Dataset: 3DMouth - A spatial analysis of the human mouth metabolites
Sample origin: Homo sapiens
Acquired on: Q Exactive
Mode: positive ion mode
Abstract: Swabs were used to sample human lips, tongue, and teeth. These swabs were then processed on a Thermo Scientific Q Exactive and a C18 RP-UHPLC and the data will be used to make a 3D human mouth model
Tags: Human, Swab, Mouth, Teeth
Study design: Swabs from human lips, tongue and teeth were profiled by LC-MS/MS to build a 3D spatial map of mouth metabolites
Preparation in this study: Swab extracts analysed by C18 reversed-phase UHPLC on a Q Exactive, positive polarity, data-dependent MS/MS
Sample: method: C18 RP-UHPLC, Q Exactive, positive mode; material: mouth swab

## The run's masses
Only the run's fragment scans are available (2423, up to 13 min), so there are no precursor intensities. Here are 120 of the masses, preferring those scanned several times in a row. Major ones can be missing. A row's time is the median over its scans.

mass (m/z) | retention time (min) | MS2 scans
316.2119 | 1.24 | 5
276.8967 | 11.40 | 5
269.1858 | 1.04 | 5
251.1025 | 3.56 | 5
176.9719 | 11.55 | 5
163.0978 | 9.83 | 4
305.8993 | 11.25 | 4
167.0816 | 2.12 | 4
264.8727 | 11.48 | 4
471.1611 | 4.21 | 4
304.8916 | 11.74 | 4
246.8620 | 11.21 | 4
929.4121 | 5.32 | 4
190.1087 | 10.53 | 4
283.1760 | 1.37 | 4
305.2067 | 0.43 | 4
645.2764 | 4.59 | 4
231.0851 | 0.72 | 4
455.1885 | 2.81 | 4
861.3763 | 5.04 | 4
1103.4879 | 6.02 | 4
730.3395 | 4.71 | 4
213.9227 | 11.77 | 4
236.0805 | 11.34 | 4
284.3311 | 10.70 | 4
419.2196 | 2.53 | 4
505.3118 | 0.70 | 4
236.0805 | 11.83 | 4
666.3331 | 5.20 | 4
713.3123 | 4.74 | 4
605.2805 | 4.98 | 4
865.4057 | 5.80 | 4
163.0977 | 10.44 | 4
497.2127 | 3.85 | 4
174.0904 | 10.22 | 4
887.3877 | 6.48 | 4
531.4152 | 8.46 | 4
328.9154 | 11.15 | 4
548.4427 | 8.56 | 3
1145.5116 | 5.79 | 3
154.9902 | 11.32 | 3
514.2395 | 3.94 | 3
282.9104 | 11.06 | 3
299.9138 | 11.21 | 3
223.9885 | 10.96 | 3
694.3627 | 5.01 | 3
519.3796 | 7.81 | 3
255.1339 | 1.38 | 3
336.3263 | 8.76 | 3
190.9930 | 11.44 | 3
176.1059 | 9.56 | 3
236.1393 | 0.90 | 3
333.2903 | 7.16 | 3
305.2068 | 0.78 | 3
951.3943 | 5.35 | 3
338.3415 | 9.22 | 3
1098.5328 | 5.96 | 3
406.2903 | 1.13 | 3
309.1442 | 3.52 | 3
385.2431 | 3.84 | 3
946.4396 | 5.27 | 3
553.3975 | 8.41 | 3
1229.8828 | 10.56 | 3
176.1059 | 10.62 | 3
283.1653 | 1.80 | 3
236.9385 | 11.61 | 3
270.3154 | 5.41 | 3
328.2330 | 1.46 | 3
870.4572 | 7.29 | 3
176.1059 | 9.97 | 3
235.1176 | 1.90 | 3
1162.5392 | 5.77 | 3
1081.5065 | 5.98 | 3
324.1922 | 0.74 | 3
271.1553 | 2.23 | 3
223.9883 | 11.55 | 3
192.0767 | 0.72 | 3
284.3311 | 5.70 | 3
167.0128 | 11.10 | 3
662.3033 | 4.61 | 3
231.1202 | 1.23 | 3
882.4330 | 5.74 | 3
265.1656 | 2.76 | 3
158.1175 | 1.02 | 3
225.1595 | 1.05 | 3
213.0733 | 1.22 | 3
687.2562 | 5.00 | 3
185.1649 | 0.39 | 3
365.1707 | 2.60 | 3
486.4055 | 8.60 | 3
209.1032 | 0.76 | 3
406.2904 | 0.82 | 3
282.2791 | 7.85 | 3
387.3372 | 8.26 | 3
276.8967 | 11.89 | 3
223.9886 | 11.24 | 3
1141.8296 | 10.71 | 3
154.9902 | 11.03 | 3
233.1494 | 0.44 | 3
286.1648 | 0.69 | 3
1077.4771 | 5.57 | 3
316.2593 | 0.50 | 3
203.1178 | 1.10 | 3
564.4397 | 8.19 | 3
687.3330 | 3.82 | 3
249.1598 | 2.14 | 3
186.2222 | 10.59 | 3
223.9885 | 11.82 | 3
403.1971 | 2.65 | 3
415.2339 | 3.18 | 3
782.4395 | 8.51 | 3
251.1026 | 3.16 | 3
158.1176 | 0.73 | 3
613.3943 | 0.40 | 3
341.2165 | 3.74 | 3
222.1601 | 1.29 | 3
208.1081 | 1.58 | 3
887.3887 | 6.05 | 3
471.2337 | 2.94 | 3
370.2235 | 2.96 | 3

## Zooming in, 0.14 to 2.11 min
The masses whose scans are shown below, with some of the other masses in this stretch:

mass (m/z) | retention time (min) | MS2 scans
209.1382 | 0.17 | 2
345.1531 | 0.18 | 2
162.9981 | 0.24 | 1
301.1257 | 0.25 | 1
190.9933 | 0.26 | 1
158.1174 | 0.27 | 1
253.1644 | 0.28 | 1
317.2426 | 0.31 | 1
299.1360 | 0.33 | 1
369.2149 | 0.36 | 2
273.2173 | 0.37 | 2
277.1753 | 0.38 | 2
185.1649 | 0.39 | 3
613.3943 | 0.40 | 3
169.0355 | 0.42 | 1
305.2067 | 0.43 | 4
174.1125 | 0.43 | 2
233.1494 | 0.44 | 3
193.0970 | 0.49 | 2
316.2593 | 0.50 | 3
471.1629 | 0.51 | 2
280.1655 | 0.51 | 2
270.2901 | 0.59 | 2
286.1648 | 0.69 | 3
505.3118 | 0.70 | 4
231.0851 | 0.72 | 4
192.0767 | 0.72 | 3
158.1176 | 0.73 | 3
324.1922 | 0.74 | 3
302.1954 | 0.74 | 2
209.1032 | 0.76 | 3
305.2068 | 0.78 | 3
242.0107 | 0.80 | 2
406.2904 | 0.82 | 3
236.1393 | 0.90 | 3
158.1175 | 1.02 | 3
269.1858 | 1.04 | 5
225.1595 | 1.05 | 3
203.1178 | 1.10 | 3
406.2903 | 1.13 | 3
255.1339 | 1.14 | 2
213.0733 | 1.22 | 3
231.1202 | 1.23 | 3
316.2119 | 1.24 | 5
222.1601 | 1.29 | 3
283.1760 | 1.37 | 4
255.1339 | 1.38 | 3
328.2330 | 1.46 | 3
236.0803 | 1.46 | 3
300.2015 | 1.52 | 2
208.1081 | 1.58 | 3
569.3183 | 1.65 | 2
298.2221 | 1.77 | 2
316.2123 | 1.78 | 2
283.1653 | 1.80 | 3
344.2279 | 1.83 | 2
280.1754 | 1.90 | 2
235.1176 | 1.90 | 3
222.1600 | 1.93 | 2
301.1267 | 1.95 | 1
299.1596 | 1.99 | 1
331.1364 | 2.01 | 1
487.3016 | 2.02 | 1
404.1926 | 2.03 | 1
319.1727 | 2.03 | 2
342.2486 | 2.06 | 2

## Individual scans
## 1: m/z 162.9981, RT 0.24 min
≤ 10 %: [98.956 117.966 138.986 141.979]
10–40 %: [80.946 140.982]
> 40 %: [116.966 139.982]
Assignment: Reads as inorganic or metal-containing ion.

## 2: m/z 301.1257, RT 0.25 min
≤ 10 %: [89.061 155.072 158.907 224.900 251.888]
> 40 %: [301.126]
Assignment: Ion formula probably C12H22NaO7+. This scan alone may not settle the call.

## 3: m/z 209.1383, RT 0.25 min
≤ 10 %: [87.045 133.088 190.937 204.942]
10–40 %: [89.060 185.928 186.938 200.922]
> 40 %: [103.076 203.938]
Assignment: Composition C9H21O5+; not identified further. Much of the strong signal is not assigned to this ion.

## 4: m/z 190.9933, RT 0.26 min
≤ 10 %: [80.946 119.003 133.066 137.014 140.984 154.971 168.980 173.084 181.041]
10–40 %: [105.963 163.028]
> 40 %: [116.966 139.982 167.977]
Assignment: Reads as inorganic or metal-containing ion.

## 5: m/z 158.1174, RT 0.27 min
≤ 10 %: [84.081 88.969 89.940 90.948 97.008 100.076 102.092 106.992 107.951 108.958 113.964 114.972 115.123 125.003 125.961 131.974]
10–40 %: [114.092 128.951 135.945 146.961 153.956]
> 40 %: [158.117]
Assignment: Composition C8H16NO2+; not identified further. This scan alone may not settle the call.

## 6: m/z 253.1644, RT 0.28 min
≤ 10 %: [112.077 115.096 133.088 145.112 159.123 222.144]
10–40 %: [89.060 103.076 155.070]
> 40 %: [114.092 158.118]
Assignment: Ion formula probably C11H25O6+. Much of the strong signal is not assigned to this ion.

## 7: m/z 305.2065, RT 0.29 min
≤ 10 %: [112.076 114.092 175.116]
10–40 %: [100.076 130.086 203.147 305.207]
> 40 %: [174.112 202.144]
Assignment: Tentative formulas, best first: C14H29N2O5+ 0.55. Top candidate: [M+H]+ of C14H28N2O5. Under C14H29N2O5+: fragments: 202.144 C10H20NO3+, 174.112 C8H16NO3+, 130.086 C6H12NO2+, 114.092 C6H12NO+, 112.076 C6H10NO+, 100.076 C5H10NO+.

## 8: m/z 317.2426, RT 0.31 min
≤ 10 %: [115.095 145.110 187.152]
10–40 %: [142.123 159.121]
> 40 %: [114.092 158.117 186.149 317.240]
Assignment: Tentative formulas, best first: C16H33N2O4+ 0.60. Top candidate: [M+H]+ of C16H32N2O4. Under C16H33N2O4+: fragments: 186.149 C10H20NO2+, 158.117 C8H16NO2+, 142.123 C8H16NO+, 114.092 C6H12NO+.

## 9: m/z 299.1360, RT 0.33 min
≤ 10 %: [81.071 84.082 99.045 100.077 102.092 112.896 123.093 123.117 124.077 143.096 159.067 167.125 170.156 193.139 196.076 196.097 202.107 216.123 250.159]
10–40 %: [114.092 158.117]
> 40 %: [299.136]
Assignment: Precursor loses C2H8NO4P to 158.117. By mass alone: 124.077 C7H10NO+, 123.117 C9H15+, 123.093 C7H11N2+, 100.077 C5H10NO+, 99.045 C5H7O2+, 84.082 C5H10N+, 81.071 C6H9+. Tentative formulas, best first: C12H19N4O5+ 0.11.

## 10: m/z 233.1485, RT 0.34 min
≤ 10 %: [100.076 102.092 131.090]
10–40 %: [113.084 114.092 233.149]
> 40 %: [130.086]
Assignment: Ion C10H21N2O4+, likely [M+H]+ of C10H20N2O4; structure open.
Possible structures for C10H20N2O4 [M+H]+ (probability): [O-][N+]1(CC[N+]2([O-])CCOCC2)CCOCC1 (in silico) (0.12) | something else (0.88)
Peak assignments: 100.076: C5H10NO+ | 102.092: C5H12NO+ | 114.092: C6H12NO+ | 130.086: C6H12NO2+ | 233.149: C10H21N2O4+ (precursor)

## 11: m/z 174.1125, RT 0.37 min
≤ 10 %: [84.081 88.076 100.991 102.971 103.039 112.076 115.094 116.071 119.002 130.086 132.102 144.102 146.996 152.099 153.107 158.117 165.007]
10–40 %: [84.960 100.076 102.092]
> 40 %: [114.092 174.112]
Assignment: Ion C8H16NO3+, likely [M+H]+ of C8H15NO3; structure open.
Peak assignments: 84.081: C5H10N+ | 88.076: C4H10NO+ | 100.076: C5H10NO+ | 102.092: C5H12NO+ | 103.039: C4H7O3+ | 112.076: C6H10NO+ | 114.092: C6H12NO+ | 116.071: C5H10NO2+ | 130.086: C6H12NO2+ | 132.102: C6H14NO2+ | 144.102: C7H14NO2+ | 174.112: C8H16NO3+ (precursor)

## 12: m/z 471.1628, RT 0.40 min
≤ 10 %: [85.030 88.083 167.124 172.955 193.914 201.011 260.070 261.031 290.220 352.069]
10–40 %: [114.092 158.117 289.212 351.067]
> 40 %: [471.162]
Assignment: Ion formula probably C20H32KO10+. This ion alone may not settle the call.

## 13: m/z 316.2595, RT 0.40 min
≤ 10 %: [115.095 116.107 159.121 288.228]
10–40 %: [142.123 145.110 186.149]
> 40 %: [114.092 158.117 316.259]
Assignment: Tentative formulas, best first: C16H34N3O3+ 0.27.

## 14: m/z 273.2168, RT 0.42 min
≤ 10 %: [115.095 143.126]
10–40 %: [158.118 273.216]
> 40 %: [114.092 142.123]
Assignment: Tentative formulas, best first: C14H29N2O3+ 0.68. Top candidate: [M+H]+ of C14H28N2O3. Under C14H29N2O3+: fragment formulas: 158.118 C8H16NO2+, 142.123 C8H16NO+, 114.092 C6H12NO+.

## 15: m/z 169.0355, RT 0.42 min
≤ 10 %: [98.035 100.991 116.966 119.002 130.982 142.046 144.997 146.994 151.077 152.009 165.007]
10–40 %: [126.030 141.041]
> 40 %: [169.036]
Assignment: [M+H]+ of C5H4N4O3; best candidate, uncertain: Uric acid, O=c1[nH]c(=O)c2[nH]c(O)nc2[nH]1. Likely class: Imidazopyrimidines.
Possible structures for C5H4N4O3 [M+H]+ (probability): Uric acid, O=c1[nH]c(=O)c2[nH]c(O)nc2[nH]1 (0.61) | 2,4-dihydro-1H-pyrazolo[4,3-d]pyrimidine-3,5,7-trione, O=c1[nH]c(=O)c2[nH][nH]c(=O)c2[nH]1 (0.13) | something else (0.26)
Peak assignments: 98.035: C3H4N3O+ | 126.030: C4H4N3O2+ | 141.041: C4H5N4O2+ | 169.036: C5H5N4O3+ (precursor)

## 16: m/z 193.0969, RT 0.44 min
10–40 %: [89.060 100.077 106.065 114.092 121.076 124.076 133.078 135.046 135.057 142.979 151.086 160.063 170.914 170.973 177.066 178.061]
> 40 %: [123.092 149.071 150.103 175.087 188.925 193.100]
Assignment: Precursor loses H2O to 175.087, C2H2O to 151.086. By mass alone: 123.092 C7H11N2+, 106.065 C7H8N+, 100.077 C5H10NO+, 89.060 C4H9O2+.

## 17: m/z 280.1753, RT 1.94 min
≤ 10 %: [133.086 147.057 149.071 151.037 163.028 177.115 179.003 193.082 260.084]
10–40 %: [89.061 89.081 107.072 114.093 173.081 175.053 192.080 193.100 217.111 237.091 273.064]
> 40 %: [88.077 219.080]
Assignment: Ion formula probably C12H26NO6+. This scan alone may not settle the call. Much of the strong signal is not assigned to this ion.

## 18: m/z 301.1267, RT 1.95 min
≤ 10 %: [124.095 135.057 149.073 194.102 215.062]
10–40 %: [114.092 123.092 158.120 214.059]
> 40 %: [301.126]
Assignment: Ion C13H18N4NaO3+, likely [M+Na]+ of C13H18N4O3; structure open. This ion alone may not settle the call.
Peak assignments: 114.092: C6H12NO+ | 123.092: C7H11N2+ | 135.057: C7H7N2O+ | 214.059: C9H9N3NaO2+ | 301.126: C13H18N4NaO3+ (precursor)

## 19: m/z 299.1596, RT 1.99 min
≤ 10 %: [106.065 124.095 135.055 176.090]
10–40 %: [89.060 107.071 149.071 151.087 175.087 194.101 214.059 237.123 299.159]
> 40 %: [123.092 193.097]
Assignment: Ion formula probably C14H23N2O5+.
Peak assignments: 89.060: C4H9O2+ | 106.065: C7H8N+ | 107.071: C4H11O3+ | 123.092: C7H11N2+ | 135.055: C7H7N2O+ | 149.071: C8H9N2O+ | 151.087: C8H11N2O+ | 193.097: C10H13N2O2+ | 237.123: C12H17N2O3+ | 299.159: C14H23N2O5+ (precursor)

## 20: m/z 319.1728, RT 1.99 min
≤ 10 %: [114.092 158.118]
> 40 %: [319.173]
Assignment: Composition C13H28NaO7+; not identified further. This ion alone may not settle the call.

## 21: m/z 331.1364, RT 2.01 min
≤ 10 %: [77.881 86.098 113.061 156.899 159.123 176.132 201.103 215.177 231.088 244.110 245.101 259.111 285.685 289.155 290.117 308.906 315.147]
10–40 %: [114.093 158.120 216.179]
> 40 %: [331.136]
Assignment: Composition C13H24NaO8+; not identified further. This ion alone may not settle the call.

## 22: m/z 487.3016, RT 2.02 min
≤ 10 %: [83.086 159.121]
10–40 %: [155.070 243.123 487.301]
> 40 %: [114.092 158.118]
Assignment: Tentative formulas, best first: C24H43N2O8+ 0.20.

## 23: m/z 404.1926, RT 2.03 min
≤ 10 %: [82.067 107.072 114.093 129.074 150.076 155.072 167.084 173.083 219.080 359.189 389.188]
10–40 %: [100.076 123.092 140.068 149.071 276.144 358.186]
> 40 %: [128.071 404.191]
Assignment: Precursor loses CH2O2 to 358.186. By mass alone: 123.092 C7H11N2+, 114.093 C6H12NO+.

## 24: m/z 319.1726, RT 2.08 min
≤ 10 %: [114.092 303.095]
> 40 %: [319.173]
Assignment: Ion formula probably C13H28NaO7+. This ion alone may not settle the call.

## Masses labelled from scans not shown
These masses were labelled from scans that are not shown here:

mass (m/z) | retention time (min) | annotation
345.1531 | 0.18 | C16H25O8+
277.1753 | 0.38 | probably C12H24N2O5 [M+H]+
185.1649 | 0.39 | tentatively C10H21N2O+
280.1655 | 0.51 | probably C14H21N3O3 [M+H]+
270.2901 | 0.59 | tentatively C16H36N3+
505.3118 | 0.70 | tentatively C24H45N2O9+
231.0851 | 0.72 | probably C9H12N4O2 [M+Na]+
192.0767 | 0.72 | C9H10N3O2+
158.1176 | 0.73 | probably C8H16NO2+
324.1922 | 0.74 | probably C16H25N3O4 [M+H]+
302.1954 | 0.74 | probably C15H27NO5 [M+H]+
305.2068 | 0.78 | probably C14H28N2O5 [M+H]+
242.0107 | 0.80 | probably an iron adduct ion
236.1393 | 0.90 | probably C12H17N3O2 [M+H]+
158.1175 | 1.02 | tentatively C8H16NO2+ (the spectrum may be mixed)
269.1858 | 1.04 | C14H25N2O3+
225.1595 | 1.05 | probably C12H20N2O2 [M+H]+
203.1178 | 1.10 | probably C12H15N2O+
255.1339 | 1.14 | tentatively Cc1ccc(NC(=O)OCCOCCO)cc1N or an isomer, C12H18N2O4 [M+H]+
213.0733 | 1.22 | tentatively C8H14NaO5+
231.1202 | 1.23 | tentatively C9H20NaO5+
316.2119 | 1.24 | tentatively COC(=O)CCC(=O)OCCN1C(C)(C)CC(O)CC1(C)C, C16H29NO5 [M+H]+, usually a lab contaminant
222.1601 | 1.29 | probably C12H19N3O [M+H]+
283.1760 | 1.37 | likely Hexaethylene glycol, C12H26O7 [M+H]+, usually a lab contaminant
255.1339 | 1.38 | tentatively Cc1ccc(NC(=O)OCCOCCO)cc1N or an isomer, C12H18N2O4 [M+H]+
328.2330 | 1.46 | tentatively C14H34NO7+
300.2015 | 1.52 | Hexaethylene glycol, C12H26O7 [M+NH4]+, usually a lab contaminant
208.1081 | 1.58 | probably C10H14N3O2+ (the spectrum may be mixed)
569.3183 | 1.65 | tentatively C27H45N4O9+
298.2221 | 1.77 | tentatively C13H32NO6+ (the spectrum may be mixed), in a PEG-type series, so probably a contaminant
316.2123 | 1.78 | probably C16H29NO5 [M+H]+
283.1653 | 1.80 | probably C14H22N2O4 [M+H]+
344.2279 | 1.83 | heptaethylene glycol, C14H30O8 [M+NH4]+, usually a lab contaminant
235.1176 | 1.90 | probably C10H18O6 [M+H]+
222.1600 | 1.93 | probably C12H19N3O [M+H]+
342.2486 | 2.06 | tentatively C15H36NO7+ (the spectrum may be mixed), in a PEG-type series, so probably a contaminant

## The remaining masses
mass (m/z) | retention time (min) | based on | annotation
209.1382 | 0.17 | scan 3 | probably C9H21O5+ (the spectrum may be mixed)
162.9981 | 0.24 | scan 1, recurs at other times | probably an inorganic or metal-containing ion (perhaps background, or a peak's tail)
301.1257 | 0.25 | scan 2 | tentatively C12H22NaO7+
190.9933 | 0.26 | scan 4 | probably an inorganic or metal-containing ion
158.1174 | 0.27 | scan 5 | probably C8H16NO2+
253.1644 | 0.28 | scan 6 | tentatively C11H25O6+ (the spectrum may be mixed)
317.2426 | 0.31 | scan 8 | unassigned
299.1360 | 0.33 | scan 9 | unassigned
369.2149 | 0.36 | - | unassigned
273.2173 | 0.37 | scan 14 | unassigned
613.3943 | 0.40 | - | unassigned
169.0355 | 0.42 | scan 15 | tentatively Uric acid, C5H4N4O3 [M+H]+
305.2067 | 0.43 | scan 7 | unassigned
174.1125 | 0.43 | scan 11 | probably C8H15NO3 [M+H]+
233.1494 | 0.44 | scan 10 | probably C10H20N2O4 [M+H]+
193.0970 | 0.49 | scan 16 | unassigned
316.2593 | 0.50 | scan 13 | unassigned
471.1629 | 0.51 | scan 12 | tentatively C20H32KO10+
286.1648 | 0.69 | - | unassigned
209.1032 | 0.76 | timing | probably [M+H]+ of the molecule that gives 231.0851 (C9H12N4O2)
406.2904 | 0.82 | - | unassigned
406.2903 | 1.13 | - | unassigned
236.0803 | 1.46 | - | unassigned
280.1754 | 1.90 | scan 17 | tentatively C12H26NO6+ (the spectrum may be mixed)
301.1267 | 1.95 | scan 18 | probably C13H18N4O3 [M+Na]+
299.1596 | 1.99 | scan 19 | tentatively C14H23N2O5+
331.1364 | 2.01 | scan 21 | probably C13H24NaO8+
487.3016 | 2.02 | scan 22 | unassigned
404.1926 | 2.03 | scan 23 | unassigned
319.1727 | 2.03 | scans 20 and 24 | probably C13H28NaO7+

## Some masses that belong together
- At 0.72 min, 2 masses probably come from one molecule, C9H12N4O2: 231.0851 [M+Na]+ and 209.1032 [M+H]+.